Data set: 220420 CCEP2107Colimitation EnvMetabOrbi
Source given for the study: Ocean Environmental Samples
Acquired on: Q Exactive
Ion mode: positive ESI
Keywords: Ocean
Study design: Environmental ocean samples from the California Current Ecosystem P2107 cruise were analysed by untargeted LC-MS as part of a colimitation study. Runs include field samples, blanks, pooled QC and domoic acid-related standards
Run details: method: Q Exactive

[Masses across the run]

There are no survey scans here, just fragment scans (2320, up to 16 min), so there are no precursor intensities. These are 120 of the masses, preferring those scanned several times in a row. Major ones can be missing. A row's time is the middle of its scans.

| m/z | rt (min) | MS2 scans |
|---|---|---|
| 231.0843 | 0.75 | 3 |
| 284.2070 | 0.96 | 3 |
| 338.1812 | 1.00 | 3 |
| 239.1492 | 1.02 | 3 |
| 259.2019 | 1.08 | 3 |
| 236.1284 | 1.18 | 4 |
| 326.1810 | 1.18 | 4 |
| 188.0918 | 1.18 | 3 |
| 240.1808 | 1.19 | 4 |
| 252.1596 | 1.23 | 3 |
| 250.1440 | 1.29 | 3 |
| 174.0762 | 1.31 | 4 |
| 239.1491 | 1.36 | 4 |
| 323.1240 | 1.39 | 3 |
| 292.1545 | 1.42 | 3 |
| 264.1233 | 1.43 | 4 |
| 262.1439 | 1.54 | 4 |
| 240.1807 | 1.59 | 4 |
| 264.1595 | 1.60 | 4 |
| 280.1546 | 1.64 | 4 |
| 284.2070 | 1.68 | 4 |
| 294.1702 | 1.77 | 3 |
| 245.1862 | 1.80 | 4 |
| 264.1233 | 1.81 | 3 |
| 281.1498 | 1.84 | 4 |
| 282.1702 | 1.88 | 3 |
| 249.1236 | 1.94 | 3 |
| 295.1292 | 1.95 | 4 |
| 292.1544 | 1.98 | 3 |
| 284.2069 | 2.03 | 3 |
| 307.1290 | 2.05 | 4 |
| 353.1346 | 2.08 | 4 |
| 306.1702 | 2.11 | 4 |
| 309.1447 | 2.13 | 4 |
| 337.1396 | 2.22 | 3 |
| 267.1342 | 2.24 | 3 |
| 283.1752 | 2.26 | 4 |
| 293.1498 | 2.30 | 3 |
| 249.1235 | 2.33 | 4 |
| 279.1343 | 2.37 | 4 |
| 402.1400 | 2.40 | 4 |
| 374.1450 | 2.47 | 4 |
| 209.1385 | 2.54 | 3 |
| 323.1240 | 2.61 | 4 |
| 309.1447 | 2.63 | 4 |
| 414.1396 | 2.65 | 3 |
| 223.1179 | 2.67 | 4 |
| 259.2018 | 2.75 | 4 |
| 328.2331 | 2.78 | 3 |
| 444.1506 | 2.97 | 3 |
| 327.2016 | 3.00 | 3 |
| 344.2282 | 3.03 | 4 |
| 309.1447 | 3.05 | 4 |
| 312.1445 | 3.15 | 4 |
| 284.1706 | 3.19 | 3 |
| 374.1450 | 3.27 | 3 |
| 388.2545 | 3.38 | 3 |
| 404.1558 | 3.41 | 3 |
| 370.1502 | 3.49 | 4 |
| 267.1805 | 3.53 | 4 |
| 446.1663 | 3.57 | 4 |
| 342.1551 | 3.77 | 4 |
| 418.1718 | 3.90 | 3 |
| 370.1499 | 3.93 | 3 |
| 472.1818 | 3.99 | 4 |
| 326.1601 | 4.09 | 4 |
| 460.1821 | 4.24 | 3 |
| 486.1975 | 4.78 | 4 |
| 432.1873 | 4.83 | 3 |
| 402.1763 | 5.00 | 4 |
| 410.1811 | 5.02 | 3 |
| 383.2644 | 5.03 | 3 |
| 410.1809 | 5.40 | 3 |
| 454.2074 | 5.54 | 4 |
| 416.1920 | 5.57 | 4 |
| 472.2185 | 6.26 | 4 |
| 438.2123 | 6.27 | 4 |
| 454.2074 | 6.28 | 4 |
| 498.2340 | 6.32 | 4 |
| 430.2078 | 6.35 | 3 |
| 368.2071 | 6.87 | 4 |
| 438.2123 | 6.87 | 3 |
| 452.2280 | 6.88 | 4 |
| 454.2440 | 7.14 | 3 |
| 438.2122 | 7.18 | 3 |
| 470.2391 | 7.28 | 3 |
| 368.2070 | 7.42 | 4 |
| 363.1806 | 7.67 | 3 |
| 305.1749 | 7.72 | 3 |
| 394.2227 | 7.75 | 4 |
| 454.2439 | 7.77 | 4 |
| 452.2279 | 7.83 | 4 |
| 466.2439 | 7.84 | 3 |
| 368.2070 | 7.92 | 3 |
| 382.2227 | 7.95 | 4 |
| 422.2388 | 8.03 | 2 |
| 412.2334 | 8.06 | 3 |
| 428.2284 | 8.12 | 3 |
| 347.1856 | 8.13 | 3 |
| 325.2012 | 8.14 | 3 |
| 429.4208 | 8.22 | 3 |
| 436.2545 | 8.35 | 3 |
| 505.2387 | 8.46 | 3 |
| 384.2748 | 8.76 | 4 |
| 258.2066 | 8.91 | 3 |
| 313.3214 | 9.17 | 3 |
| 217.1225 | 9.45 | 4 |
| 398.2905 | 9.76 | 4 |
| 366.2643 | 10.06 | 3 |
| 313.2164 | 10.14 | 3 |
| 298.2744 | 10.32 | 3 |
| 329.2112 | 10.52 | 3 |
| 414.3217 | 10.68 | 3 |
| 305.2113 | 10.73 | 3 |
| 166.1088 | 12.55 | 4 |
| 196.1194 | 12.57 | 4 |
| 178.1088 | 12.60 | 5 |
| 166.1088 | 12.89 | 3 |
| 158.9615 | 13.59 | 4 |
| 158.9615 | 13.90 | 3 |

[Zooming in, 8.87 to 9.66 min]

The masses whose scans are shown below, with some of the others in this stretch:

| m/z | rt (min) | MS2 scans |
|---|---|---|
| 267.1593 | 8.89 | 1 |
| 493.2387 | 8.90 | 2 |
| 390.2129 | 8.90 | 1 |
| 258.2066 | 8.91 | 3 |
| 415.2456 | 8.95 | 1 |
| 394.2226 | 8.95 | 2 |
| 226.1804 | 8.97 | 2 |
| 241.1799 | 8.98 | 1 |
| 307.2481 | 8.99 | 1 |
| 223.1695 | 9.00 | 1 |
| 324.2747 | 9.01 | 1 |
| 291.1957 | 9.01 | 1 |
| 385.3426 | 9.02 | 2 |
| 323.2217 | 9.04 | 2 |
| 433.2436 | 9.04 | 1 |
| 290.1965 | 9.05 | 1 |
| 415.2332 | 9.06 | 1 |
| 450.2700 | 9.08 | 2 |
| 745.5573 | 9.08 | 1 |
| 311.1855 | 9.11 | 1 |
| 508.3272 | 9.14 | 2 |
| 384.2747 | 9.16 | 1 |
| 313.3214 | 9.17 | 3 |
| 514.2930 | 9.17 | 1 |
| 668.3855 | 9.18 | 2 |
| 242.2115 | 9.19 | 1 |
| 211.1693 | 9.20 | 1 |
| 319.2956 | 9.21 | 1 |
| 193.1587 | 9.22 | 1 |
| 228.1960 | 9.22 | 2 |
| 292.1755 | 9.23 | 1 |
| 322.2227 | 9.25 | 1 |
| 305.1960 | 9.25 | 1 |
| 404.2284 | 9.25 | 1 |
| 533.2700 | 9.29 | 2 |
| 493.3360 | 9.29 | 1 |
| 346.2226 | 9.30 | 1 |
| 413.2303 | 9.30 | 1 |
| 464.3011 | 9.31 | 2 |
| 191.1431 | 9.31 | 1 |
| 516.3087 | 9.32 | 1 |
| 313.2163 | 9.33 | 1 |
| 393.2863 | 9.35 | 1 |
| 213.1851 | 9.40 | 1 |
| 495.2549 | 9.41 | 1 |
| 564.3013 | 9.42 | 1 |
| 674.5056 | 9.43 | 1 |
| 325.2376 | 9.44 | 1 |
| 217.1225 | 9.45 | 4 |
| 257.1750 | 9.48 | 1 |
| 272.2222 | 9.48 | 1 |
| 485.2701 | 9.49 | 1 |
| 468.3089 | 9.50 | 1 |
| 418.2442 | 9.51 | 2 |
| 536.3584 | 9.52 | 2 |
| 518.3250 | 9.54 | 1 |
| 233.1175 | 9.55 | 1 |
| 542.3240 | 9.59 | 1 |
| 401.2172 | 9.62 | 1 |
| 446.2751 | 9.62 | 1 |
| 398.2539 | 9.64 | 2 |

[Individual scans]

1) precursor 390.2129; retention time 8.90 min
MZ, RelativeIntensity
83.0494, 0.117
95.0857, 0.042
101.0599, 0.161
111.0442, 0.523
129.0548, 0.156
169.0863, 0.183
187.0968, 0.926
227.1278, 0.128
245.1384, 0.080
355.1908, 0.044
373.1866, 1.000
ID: Ion formula C18H32NO8+; adduct and structure open.
Peak formulas, by exact mass: 83.0494: C5H7O+; 95.0857: C7H11+; 101.0599: C5H9O2+; 111.0442: C6H7O2+; 129.0548: C6H9O3+; 169.0863: C9H13O3+; 187.0968: C9H15O4+; 227.1278: C12H19O4+; 245.1384: C12H21O5+; 373.1866: C18H29O8+

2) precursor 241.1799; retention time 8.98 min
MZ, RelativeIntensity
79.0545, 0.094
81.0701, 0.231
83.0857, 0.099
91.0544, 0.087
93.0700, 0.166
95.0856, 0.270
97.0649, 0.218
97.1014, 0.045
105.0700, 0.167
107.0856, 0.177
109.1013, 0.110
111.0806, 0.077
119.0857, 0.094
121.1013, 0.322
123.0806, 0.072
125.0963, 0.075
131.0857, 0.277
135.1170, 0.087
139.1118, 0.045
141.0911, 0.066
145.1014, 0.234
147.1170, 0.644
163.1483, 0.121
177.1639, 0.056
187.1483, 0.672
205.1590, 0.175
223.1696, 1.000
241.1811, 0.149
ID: A weak lead: FA 14:2;O, C14H24O3, [M+H]+.
Peak formulas, by exact mass: 79.0545: C6H7+; 81.0701: C6H9+; 83.0857: C6H11+; 91.0544: C7H7+; 93.0700: C7H9+; 95.0856: C7H11+; 97.0649: C6H9O+; 97.1014: C7H13+; 105.0700: C8H9+; 107.0856: C8H11+; 109.1013: C8H13+; 111.0806: C7H11O+; 119.0857: C9H11+; 121.1013: C9H13+; 123.0806: C8H11O+; 125.0963: C8H13O+; 131.0857: C10H11+; 135.1170: C10H15+; 139.1118: C9H15O+; 141.0911: C8H13O2+; 145.1014: C11H13+; 147.1170: C11H15+; 163.1483: C12H19+; 177.1639: C13H21+; 187.1483: C14H19+; 205.1590: C14H21O+; 223.1696: C14H23O2+; 241.1811: precursor

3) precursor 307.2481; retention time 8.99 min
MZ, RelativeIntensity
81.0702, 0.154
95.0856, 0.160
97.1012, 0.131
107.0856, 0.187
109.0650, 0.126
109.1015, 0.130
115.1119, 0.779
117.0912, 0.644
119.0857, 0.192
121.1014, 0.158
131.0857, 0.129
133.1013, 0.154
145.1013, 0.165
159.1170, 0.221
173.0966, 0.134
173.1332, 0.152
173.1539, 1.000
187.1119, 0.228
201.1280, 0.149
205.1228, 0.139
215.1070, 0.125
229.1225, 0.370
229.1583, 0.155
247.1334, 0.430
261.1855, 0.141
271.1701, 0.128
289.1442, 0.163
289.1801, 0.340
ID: Likely formula C16H34O5 ([M+H]+, ion C16H35O5+).
Peak formulas, by exact mass: 81.0702: C6H9+; 95.0856: C7H11+; 97.1012: C7H13+; 107.0856: C8H11+; 109.0650: C7H9O+; 109.1015: C8H13+; 115.1119: C7H15O+; 117.0912: C6H13O2+; 119.0857: C9H11+; 121.1014: C9H13+; 131.0857: C10H11+; 133.1013: C10H13+; 145.1013: C11H13+; 159.1170: C12H15+; 173.1539: C10H21O2+
Chance of each structure for C16H34O5 [M+H]+: CCCCOCC(C)OCC(C)OCC(C)OCC(C)O: 9%; 2-[2-[2-(2-butoxypropoxy)propoxy]propoxy]propan-1-ol, CCCCOC(C)COC(C)COC(C)COC(C)CO: 4%; not listed: 87%

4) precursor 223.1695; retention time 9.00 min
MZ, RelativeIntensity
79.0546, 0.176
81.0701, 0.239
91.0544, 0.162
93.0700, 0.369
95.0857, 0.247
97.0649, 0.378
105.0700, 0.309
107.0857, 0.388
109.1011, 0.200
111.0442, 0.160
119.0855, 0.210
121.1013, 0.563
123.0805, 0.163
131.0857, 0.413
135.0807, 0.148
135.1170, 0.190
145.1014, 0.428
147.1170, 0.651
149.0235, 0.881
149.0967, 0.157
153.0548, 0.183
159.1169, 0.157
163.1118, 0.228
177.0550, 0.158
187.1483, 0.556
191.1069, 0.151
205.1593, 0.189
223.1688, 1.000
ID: Elutes with scan 2, and together they fit one molecule, C14H24O3, as [M+H]+ there and [M+H-H2O]+ here. So this ion is probably C14H23O2+.
Peak formulas, by exact mass: 79.0546: C6H7+; 81.0701: C6H9+; 91.0544: C7H7+; 93.0700: C7H9+; 95.0857: C7H11+; 97.0649: C6H9O+; 105.0700: C8H9+; 107.0857: C8H11+; 109.1011: C8H13+; 111.0442: C6H7O2+; 119.0855: C9H11+; 121.1013: C9H13+; 123.0805: C8H11O+; 135.0807: C9H11O+; 135.1170: C10H15+; 145.1014: C11H13+; 147.1170: C11H15+; 149.0967: C10H13O+; 159.1169: C12H15+; 163.1118: C11H15O+; 187.1483: C14H19+; 205.1593: C14H21O+; 223.1688: precursor

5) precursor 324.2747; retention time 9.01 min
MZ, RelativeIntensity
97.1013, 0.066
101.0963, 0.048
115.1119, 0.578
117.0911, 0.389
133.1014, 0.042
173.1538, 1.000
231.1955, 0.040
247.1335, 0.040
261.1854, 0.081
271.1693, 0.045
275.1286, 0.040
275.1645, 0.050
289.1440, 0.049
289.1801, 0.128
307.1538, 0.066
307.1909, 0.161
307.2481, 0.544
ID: Elutes with scan 3, and the two masses fit one molecule, C16H34O5, as [M+H]+ there and [M+NH4]+ here. The ion is then C16H38NO5+.
Peak formulas, by exact mass: 97.1013: C7H13+; 101.0963: C6H13O+; 115.1119: C7H15O+; 117.0911: C6H13O2+; 133.1014: C10H13+; 173.1538: C10H21O2+; 231.1955: C13H27O3+; 307.2481: C16H35O5+
Chance of each structure for C16H34O5 [M+NH4]+: CCCCOCC(C)OCC(C)OCC(C)OCC(C)O: 45%; 3-[3-[3-(3-butoxypropoxy)propoxy]propoxy]propan-1-ol, CCCCOCCCOCCCOCCCOCCCO: 16%; 2-[2-[2-(2-butoxypropoxy)propoxy]propoxy]propan-1-ol, CCCCOC(C)COC(C)COC(C)COC(C)CO: 4%; not listed: 35%

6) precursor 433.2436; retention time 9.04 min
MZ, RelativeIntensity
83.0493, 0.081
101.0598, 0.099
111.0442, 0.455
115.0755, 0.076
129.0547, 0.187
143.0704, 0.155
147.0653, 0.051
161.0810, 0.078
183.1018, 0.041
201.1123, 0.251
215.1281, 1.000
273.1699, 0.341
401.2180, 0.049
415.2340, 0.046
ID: Likely formula C21H36O9 ([M+H]+, ion C21H37O9+).
Peak formulas, by exact mass: 83.0493: C5H7O+; 101.0598: C5H9O2+; 111.0442: C6H7O2+; 115.0755: C6H11O2+; 129.0547: C6H9O3+; 143.0704: C7H11O3+; 147.0653: C6H11O4+; 161.0810: C7H13O4+; 183.1018: C10H15O3+; 201.1123: C10H17O4+; 215.1281: C11H19O4+; 273.1699: C14H25O5+; 401.2180: C20H33O8+; 415.2340: C21H35O8+

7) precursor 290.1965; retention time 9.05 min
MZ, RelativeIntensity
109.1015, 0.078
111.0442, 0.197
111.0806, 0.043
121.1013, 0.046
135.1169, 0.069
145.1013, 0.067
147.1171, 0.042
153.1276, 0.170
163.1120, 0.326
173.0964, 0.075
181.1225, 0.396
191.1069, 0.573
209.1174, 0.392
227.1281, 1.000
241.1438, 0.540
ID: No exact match. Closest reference: 4-Oxododecanedioic acid, O=C(O)CCCCCCCC(=O)CCC(=O)O ([M+NH4]+ 262.1649), shifted by +28.0313 (+C2H4). That gives C14H24O5 ([M+NH4]+). The link is tentative.
Peak formulas, by exact mass: 109.1015: C8H13+; 111.0442: C6H7O2+; 111.0806: C7H11O+; 121.1013: C9H13+; 135.1169: C10H15+; 145.1013: C11H13+; 147.1171: C11H15+; 153.1276: C10H17O+; 163.1120: C11H15O+; 173.0964: C12H13O+; 181.1225: C11H17O2+; 191.1069: C12H15O2+; 209.1174: C12H17O3+; 227.1281: C12H19O4+

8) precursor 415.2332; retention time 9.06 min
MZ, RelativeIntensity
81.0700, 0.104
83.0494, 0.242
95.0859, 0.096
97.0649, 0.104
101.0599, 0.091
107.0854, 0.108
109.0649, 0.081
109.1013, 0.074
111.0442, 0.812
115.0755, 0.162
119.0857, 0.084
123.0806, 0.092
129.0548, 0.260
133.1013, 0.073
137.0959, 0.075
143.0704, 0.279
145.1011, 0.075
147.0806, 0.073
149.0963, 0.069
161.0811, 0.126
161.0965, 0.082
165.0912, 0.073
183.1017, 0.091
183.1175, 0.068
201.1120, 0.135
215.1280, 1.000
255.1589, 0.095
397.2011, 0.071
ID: Comes out with scan 6, and the two masses fit one molecule, C21H36O9, as [M+H]+ there and [M+H-H2O]+ here. That would make the ion C21H35O8+.
Peak formulas, by exact mass: 81.0700: C6H9+; 83.0494: C5H7O+; 95.0859: C7H11+; 97.0649: C6H9O+; 101.0599: C5H9O2+; 107.0854: C8H11+; 109.0649: C7H9O+; 109.1013: C8H13+; 111.0442: C6H7O2+; 115.0755: C6H11O2+; 119.0857: C9H11+; 123.0806: C8H11O+; 129.0548: C6H9O3+; 133.1013: C10H13+; 137.0959: C9H13O+; 143.0704: C7H11O3+; 145.1011: C11H13+; 147.0806: C10H11O+; 149.0963: C10H13O+; 161.0811: C7H13O4+; 161.0965: C11H13O+; 165.0912: C10H13O2+; 183.1017: C10H15O3+; 183.1175: C14H15+; 201.1120: C10H17O4+; 215.1280: C11H19O4+; 255.1589: C14H23O4+

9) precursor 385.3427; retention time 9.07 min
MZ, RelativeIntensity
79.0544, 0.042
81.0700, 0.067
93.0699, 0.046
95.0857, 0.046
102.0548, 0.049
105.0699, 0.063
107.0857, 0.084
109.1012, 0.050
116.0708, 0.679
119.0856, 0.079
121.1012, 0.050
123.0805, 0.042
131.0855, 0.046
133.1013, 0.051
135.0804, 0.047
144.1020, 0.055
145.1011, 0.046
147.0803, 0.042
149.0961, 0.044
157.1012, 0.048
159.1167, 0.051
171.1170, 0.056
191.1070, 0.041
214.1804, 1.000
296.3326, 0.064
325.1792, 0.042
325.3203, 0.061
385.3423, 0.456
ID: Ranked ion formulas (unconfirmed): C22H45N2O3+, score 0.75. Top candidate: [M+H]+ of C22H44N2O3. Assuming C22H45N2O3+: fragment formulas: 296.3326 C20H42N+, 214.1804 C12H24NO2+, 191.1070 C12H15O2+, 171.1170 C13H15+, 159.1167 C12H15+, 157.1012 C12H13+, 149.0961 C10H13O+, 147.0803 C10H11O+, 145.1011 C11H13+, 144.1020 C7H14NO2+, 135.0804 C9H11O+, 133.1013 C10H13+, 131.0855 C10H11+, 123.0805 C8H11O+, 121.1012 C9H13+, 119.0856 C9H11+, 116.0708 C5H10NO2+, 109.1012 C8H13+, 107.0857 C8H11+, 105.0699 C8H9+, 102.0548 C4H8NO2+, 95.0857 C7H11+, 93.0699 C7H9+, 81.0700 C6H9+, 79.0544 C6H7+.

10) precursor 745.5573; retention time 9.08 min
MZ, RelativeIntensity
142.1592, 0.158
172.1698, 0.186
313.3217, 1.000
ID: Ranked ion formulas (unconfirmed): C40H77N2O10+, score 0.76. Assuming C40H77N2O10+: assigned ions: 313.3217 C19H41N2O+, 172.1698 C10H22NO+, 142.1592 C9H20N+.

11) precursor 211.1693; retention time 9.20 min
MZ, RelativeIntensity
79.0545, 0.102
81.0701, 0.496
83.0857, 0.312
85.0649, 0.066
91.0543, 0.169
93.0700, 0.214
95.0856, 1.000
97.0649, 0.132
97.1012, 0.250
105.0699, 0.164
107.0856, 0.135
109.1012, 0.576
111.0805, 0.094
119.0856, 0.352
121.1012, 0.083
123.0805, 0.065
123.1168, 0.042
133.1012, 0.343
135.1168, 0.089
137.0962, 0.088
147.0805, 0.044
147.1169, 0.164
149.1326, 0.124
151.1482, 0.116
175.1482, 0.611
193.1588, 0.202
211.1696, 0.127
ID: Probably FA 13:1;O, C13H24O3, as [M+H-H2O]+.
Peak formulas, by exact mass: 79.0545: C6H7+; 81.0701: C6H9+; 83.0857: C6H11+; 85.0649: C5H9O+; 91.0543: C7H7+; 93.0700: C7H9+; 95.0856: C7H11+; 97.0649: C6H9O+; 97.1012: C7H13+; 105.0699: C8H9+; 107.0856: C8H11+; 109.1012: C8H13+; 111.0805: C7H11O+; 121.1012: C9H13+; 123.0805: C8H11O+; 123.1168: C9H15+; 133.1012: C10H13+; 135.1168: C10H15+; 137.0962: C9H13O+; 147.1169: C11H15+; 149.1326: C11H17+; 151.1482: C11H19+; 175.1482: C13H19+; 193.1588: C13H21O+; 211.1696: precursor

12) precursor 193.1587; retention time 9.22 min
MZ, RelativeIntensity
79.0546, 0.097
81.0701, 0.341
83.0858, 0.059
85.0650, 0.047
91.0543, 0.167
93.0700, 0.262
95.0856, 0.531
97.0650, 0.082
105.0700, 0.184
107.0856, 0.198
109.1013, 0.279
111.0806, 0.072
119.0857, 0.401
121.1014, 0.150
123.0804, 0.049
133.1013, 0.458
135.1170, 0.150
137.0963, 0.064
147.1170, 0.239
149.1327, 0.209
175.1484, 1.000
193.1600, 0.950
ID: Appears at about the same time as scan 11, and the two masses fit one molecule, C13H24O3, as [M+H-H2O]+ there and [M+H-2H2O]+ here. The ion is then C13H21O+.
Peak formulas, by exact mass: 79.0546: C6H7+; 81.0701: C6H9+; 83.0858: C6H11+; 85.0650: C5H9O+; 91.0543: C7H7+; 93.0700: C7H9+; 95.0856: C7H11+; 97.0650: C6H9O+; 105.0700: C8H9+; 107.0856: C8H11+; 109.1013: C8H13+; 111.0806: C7H11O+; 119.0857: C9H11+; 121.1014: C9H13+; 123.0804: C8H11O+; 133.1013: C10H13+; 135.1170: C10H15+; 137.0963: C9H13O+; 147.1170: C11H15+; 149.1327: C11H17+; 175.1484: C13H19+; 193.1600: precursor

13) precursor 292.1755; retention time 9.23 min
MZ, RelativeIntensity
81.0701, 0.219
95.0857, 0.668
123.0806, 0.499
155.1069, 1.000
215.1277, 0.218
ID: Ion formula C13H26NO6+; adduct and structure open.
Peak formulas, by exact mass: 81.0701: C6H9+; 95.0857: C7H11+; 123.0806: C8H11O+; 155.1069: C9H15O2+; 215.1277: C11H19O4+

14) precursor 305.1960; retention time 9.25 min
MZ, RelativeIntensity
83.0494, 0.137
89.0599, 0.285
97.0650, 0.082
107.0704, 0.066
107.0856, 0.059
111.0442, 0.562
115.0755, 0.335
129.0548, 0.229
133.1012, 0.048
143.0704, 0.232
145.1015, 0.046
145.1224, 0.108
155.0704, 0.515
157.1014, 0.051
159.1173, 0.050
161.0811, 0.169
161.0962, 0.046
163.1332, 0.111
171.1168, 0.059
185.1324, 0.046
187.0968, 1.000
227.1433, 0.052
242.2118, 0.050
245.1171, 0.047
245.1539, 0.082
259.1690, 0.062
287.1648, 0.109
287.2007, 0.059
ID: Likely formula C15H28O6 ([M+H]+, ion C15H29O6+).
Peak formulas, by exact mass: 83.0494: C5H7O+; 89.0599: C4H9O2+; 97.0650: C6H9O+; 107.0704: C4H11O3+; 107.0856: C8H11+; 111.0442: C6H7O2+; 115.0755: C6H11O2+; 129.0548: C6H9O3+; 133.1012: C10H13+; 143.0704: C7H11O3+; 145.1015: C11H13+; 145.1224: C8H17O2+; 155.0704: C8H11O3+; 157.1014: C12H13+; 159.1173: C12H15+; 161.0811: C7H13O4+; 161.0962: C11H13O+; 163.1332: C8H19O3+; 171.1168: C13H15+; 185.1324: C14H17+; 187.0968: C9H15O4+

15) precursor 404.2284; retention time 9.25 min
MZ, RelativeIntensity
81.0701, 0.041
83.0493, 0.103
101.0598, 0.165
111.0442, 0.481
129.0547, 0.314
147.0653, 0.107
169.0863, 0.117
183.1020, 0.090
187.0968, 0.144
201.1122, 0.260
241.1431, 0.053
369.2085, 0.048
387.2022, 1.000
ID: Ion formula C19H34NO8+; adduct and structure open. May be an in-source fragment.
Peak formulas, by exact mass: 81.0701: C6H9+; 83.0493: C5H7O+; 101.0598: C5H9O2+; 111.0442: C6H7O2+; 129.0547: C6H9O3+; 147.0653: C6H11O4+; 169.0863: C9H13O3+; 183.1020: C10H15O3+; 187.0968: C9H15O4+; 201.1122: C10H17O4+; 241.1431: C13H21O4+; 387.2022: C19H31O8+

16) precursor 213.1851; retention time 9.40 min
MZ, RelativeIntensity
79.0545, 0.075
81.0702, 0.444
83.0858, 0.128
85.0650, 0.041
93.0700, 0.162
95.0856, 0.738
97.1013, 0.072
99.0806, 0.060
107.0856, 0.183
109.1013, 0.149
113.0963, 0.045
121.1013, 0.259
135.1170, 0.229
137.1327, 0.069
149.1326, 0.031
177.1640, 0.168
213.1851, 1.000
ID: Likely formula C13H24O2 ([M+H]+, ion C13H25O2+).
Peak formulas, by exact mass: 79.0545: C6H7+; 81.0702: C6H9+; 83.0858: C6H11+; 85.0650: C5H9O+; 93.0700: C7H9+; 95.0856: C7H11+; 97.1013: C7H13+; 99.0806: C6H11O+; 107.0856: C8H11+; 109.1013: C8H13+; 113.0963: C7H13O+; 135.1170: C10H15+; 137.1327: C10H17+; 149.1326: C11H17+; 177.1640: C13H21+; 213.1851: precursor

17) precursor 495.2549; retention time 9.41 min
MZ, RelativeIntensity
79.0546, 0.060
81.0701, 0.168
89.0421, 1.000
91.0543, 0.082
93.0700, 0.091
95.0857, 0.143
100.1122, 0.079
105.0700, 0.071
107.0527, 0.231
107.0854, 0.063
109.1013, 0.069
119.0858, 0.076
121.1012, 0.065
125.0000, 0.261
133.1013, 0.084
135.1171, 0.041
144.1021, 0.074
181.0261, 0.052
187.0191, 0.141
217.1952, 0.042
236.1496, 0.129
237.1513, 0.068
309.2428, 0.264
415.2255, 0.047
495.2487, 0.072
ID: By mass alone: 144.1021 C7H14NO2+, 133.1013 C10H13+, 121.1012 C9H13+, 119.0858 C9H11+, 109.1013 C8H13+, 107.0854 C8H11+, 105.0700 C8H9+, 100.1122 C6H14N+, 95.0857 C7H11+, 93.0700 C7H9+, 91.0543 C7H7+, 81.0701 C6H9+, 79.0546 C6H7+.

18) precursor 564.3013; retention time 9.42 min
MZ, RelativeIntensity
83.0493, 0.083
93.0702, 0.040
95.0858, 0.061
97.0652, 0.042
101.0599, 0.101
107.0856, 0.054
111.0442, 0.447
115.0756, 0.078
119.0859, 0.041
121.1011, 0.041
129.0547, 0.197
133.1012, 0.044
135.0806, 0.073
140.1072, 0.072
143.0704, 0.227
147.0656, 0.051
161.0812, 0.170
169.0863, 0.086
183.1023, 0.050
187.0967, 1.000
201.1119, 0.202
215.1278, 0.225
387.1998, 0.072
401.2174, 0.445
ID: Likely formula C26H42O12 ([M+NH4]+, ion C26H46NO12+).
Peak formulas, by exact mass: 83.0493: C5H7O+; 93.0702: C7H9+; 95.0858: C7H11+; 97.0652: C6H9O+; 101.0599: C5H9O2+; 107.0856: C8H11+; 111.0442: C6H7O2+; 115.0756: C6H11O2+; 119.0859: C9H11+; 121.1011: C9H13+; 129.0547: C6H9O3+; 133.1012: C10H13+; 135.0806: C9H11O+; 143.0704: C7H11O3+; 147.0656: C6H11O4+; 161.0812: C7H13O4+; 169.0863: C9H13O3+; 183.1023: C10H15O3+; 187.0967: C9H15O4+; 201.1119: C10H17O4+; 215.1278: C11H19O4+; 401.2174: C20H33O8+

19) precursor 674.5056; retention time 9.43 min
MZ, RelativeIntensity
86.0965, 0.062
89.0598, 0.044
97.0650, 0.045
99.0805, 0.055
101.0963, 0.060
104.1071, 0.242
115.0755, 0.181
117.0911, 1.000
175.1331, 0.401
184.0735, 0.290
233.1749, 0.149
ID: Ion formula C33H72NO12+; adduct and structure open.
Peak formulas, by exact mass: 89.0598: C4H9O2+; 97.0650: C6H9O+; 99.0805: C6H11O+; 101.0963: C6H13O+; 115.0755: C6H11O2+; 117.0911: C6H13O2+; 175.1331: C9H19O3+; 233.1749: C12H25O4+

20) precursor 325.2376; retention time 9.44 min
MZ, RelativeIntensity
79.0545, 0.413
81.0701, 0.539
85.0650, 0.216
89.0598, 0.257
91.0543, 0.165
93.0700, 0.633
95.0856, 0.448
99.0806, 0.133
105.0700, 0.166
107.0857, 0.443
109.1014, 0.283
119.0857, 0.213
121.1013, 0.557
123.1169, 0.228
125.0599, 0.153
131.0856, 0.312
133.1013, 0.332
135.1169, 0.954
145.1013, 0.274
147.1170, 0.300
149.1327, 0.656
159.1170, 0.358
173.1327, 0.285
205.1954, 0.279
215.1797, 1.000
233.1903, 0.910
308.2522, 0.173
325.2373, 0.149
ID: Ion formula C19H33O4+; adduct and structure open.
Peak formulas, by exact mass: 79.0545: C6H7+; 81.0701: C6H9+; 85.0650: C5H9O+; 91.0543: C7H7+; 93.0700: C7H9+; 95.0856: C7H11+; 99.0806: C6H11O+; 105.0700: C8H9+; 107.0857: C8H11+; 109.1014: C8H13+; 119.0857: C9H11+; 121.1013: C9H13+; 123.1169: C9H15+; 125.0599: C7H9O2+; 131.0856: C10H11+; 133.1013: C10H13+; 135.1169: C10H15+; 145.1013: C11H13+; 147.1170: C11H15+; 149.1327: C11H17+; 159.1170: C12H15+; 173.1327: C13H17+; 205.1954: C15H25+; 215.1797: C16H23+; 233.1903: C16H25O+; 325.2373: precursor

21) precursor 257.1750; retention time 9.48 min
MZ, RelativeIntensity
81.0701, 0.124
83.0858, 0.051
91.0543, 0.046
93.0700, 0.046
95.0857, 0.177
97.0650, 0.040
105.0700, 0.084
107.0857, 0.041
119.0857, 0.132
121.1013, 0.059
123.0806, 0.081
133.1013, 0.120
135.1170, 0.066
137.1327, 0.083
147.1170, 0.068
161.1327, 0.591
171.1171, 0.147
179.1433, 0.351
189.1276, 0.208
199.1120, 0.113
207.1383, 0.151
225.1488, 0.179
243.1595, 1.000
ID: Ion formula C14H25O4+; adduct and structure open.
Peak formulas, by exact mass: 81.0701: C6H9+; 83.0858: C6H11+; 91.0543: C7H7+; 93.0700: C7H9+; 95.0857: C7H11+; 97.0650: C6H9O+; 105.0700: C8H9+; 107.0857: C8H11+; 119.0857: C9H11+; 121.1013: C9H13+; 123.0806: C8H11O+; 133.1013: C10H13+; 135.1170: C10H15+; 137.1327: C10H17+; 147.1170: C11H15+; 161.1327: C12H17+; 171.1171: C13H15+; 179.1433: C12H19O+; 189.1276: C13H17O+; 207.1383: C13H19O2+; 225.1488: C13H21O3+; 243.1595: C13H23O4+

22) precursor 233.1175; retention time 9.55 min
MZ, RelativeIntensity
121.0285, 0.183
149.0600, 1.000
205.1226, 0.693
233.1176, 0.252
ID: Ion formula C14H17O3+; adduct and structure open.
Peak formulas, by exact mass: 121.0285: C7H5O2+; 149.0600: C9H9O2+; 205.1226: C13H17O2+; 233.1176: precursor

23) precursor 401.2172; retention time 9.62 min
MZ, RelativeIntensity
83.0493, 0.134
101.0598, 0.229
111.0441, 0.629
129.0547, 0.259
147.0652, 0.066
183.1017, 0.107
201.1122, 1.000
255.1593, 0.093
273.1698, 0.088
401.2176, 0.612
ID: Ion formula C20H33O8+; adduct and structure open. Class: Carboxylic acids and derivatives.
Peak formulas, by exact mass: 83.0493: C5H7O+; 101.0598: C5H9O2+; 111.0441: C6H7O2+; 129.0547: C6H9O3+; 147.0652: C6H11O4+; 183.1017: C10H15O3+; 201.1122: C10H17O4+; 255.1593: C14H23O4+; 273.1698: C14H25O5+; 401.2176: precursor

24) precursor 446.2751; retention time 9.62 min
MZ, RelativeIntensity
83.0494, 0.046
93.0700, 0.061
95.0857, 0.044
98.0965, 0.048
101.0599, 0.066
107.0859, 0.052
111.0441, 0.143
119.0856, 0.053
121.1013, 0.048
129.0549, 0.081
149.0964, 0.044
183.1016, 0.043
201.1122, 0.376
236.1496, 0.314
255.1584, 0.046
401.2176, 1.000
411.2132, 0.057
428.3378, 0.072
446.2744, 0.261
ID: Ion formula C22H40NO8+; adduct and structure open.
Peak formulas, by exact mass: 83.0494: C5H7O+; 93.0700: C7H9+; 95.0857: C7H11+; 101.0599: C5H9O2+; 107.0859: C8H11+; 111.0441: C6H7O2+; 119.0856: C9H11+; 121.1013: C9H13+; 129.0549: C6H9O3+; 149.0964: C10H13O+; 183.1016: C10H15O3+; 201.1122: C10H17O4+; 236.1496: C10H22NO5+; 255.1584: C14H23O4+; 401.2176: C20H33O8+; 446.2744: precursor

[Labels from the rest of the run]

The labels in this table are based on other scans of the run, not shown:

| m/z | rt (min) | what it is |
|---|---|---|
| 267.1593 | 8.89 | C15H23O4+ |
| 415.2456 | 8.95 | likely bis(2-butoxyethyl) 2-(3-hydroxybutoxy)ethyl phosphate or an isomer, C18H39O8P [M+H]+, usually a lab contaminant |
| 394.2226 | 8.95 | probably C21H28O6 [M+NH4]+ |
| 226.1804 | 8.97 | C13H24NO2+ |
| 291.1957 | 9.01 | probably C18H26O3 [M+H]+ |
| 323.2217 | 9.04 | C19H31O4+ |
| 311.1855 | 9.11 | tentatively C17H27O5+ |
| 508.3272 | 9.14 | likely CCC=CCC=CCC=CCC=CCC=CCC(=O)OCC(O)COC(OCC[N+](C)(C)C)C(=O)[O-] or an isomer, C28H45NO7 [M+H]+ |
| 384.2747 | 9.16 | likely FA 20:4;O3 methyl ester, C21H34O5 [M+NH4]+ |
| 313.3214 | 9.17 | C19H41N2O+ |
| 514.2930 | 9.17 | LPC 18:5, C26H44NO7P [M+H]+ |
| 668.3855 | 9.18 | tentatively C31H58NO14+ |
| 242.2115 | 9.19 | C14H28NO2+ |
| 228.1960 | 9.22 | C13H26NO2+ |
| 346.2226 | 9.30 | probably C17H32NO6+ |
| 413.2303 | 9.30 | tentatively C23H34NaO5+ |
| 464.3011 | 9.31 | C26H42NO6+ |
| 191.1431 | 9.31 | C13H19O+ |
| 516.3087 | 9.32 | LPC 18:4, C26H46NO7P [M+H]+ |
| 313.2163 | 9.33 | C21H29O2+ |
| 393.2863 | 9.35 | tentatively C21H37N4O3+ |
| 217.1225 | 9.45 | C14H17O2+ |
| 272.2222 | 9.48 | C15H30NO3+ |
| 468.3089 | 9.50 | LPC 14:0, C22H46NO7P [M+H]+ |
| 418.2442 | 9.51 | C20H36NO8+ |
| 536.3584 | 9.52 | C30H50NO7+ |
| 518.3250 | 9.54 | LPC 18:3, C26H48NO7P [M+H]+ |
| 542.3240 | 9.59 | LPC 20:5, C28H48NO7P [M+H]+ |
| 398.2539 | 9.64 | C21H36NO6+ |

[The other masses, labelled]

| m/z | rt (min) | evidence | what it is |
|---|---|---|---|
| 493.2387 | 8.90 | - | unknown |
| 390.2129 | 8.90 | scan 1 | C18H32NO8+ |
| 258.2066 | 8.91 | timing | probably [M+NH4]+ of the molecule that gives 241.1799 (tentatively FA 14:2;O) |
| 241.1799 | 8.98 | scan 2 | tentatively FA 14:2;O, C14H24O3 [M+H]+ |
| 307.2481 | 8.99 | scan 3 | probably C16H34O5 [M+H]+ |
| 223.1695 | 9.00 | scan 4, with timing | probably [M+H-H2O]+ of the molecule that gives 241.1799 (tentatively FA 14:2;O) |
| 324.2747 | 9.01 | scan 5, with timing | probably [M+NH4]+ of the molecule that gives 307.2481 (C16H34O5) |
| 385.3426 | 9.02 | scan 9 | unknown |
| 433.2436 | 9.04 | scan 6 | probably C21H36O9 [M+H]+ |
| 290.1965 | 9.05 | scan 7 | probably C14H24O5 [M+NH4]+ |
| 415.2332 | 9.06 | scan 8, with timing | probably [M+H-H2O]+ of the molecule that gives 433.2436 (C21H36O9) |
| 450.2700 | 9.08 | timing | probably [M+NH4]+ of the molecule that gives 433.2436 (C21H36O9) |
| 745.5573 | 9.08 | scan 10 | unknown |
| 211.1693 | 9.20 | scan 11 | likely FA 13:1;O, C13H24O3 [M+H-H2O]+ |
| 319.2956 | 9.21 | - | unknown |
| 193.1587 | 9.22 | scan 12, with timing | probably [M+H-2H2O]+ of the molecule that gives 211.1693 (likely FA 13:1;O) |
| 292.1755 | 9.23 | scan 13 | C13H26NO6+ |
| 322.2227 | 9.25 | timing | probably [M+NH4]+ of the molecule that gives 305.1960 (C15H28O6) |
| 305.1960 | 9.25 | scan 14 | probably C15H28O6 [M+H]+ |
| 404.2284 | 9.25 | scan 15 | C19H34NO8+ |
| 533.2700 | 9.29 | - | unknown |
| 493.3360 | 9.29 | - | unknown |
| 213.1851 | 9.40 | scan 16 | probably C13H24O2 [M+H]+ |
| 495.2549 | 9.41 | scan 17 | unknown |
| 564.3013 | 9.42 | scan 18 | probably C26H42O12 [M+NH4]+ |
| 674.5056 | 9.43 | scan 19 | C33H72NO12+ |
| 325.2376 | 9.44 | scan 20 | C19H33O4+ |
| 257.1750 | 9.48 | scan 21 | C14H25O4+ |
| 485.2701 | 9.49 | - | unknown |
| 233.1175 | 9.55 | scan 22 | C14H17O3+ |
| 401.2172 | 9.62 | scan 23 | C20H33O8+ |
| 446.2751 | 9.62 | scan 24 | C22H40NO8+ |

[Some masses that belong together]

- At 8.98 min, 3 masses probably come from one molecule, tentatively FA 14:2;O (C14H24O3): 241.1799 [M+H]+, 258.2066 [M+NH4]+ and 223.1695 [M+H-H2O]+.
- At 8.99 min, 2 masses probably come from one molecule, C16H34O5: 307.2481 [M+H]+ and 324.2747 [M+NH4]+.
- At 9.04 min, 3 masses probably come from one molecule, C21H36O9: 433.2436 [M+H]+, 450.2700 [M+NH4]+ and 415.2332 [M+H-H2O]+.
- At 9.20 min, 2 masses probably come from one molecule, likely FA 13:1;O (C13H24O3): 211.1693 [M+H-H2O]+ and 193.1587 [M+H-2H2O]+.
- At 9.25 min, 2 masses probably come from one molecule, C15H28O6: 305.1960 [M+H]+ and 322.2227 [M+NH4]+.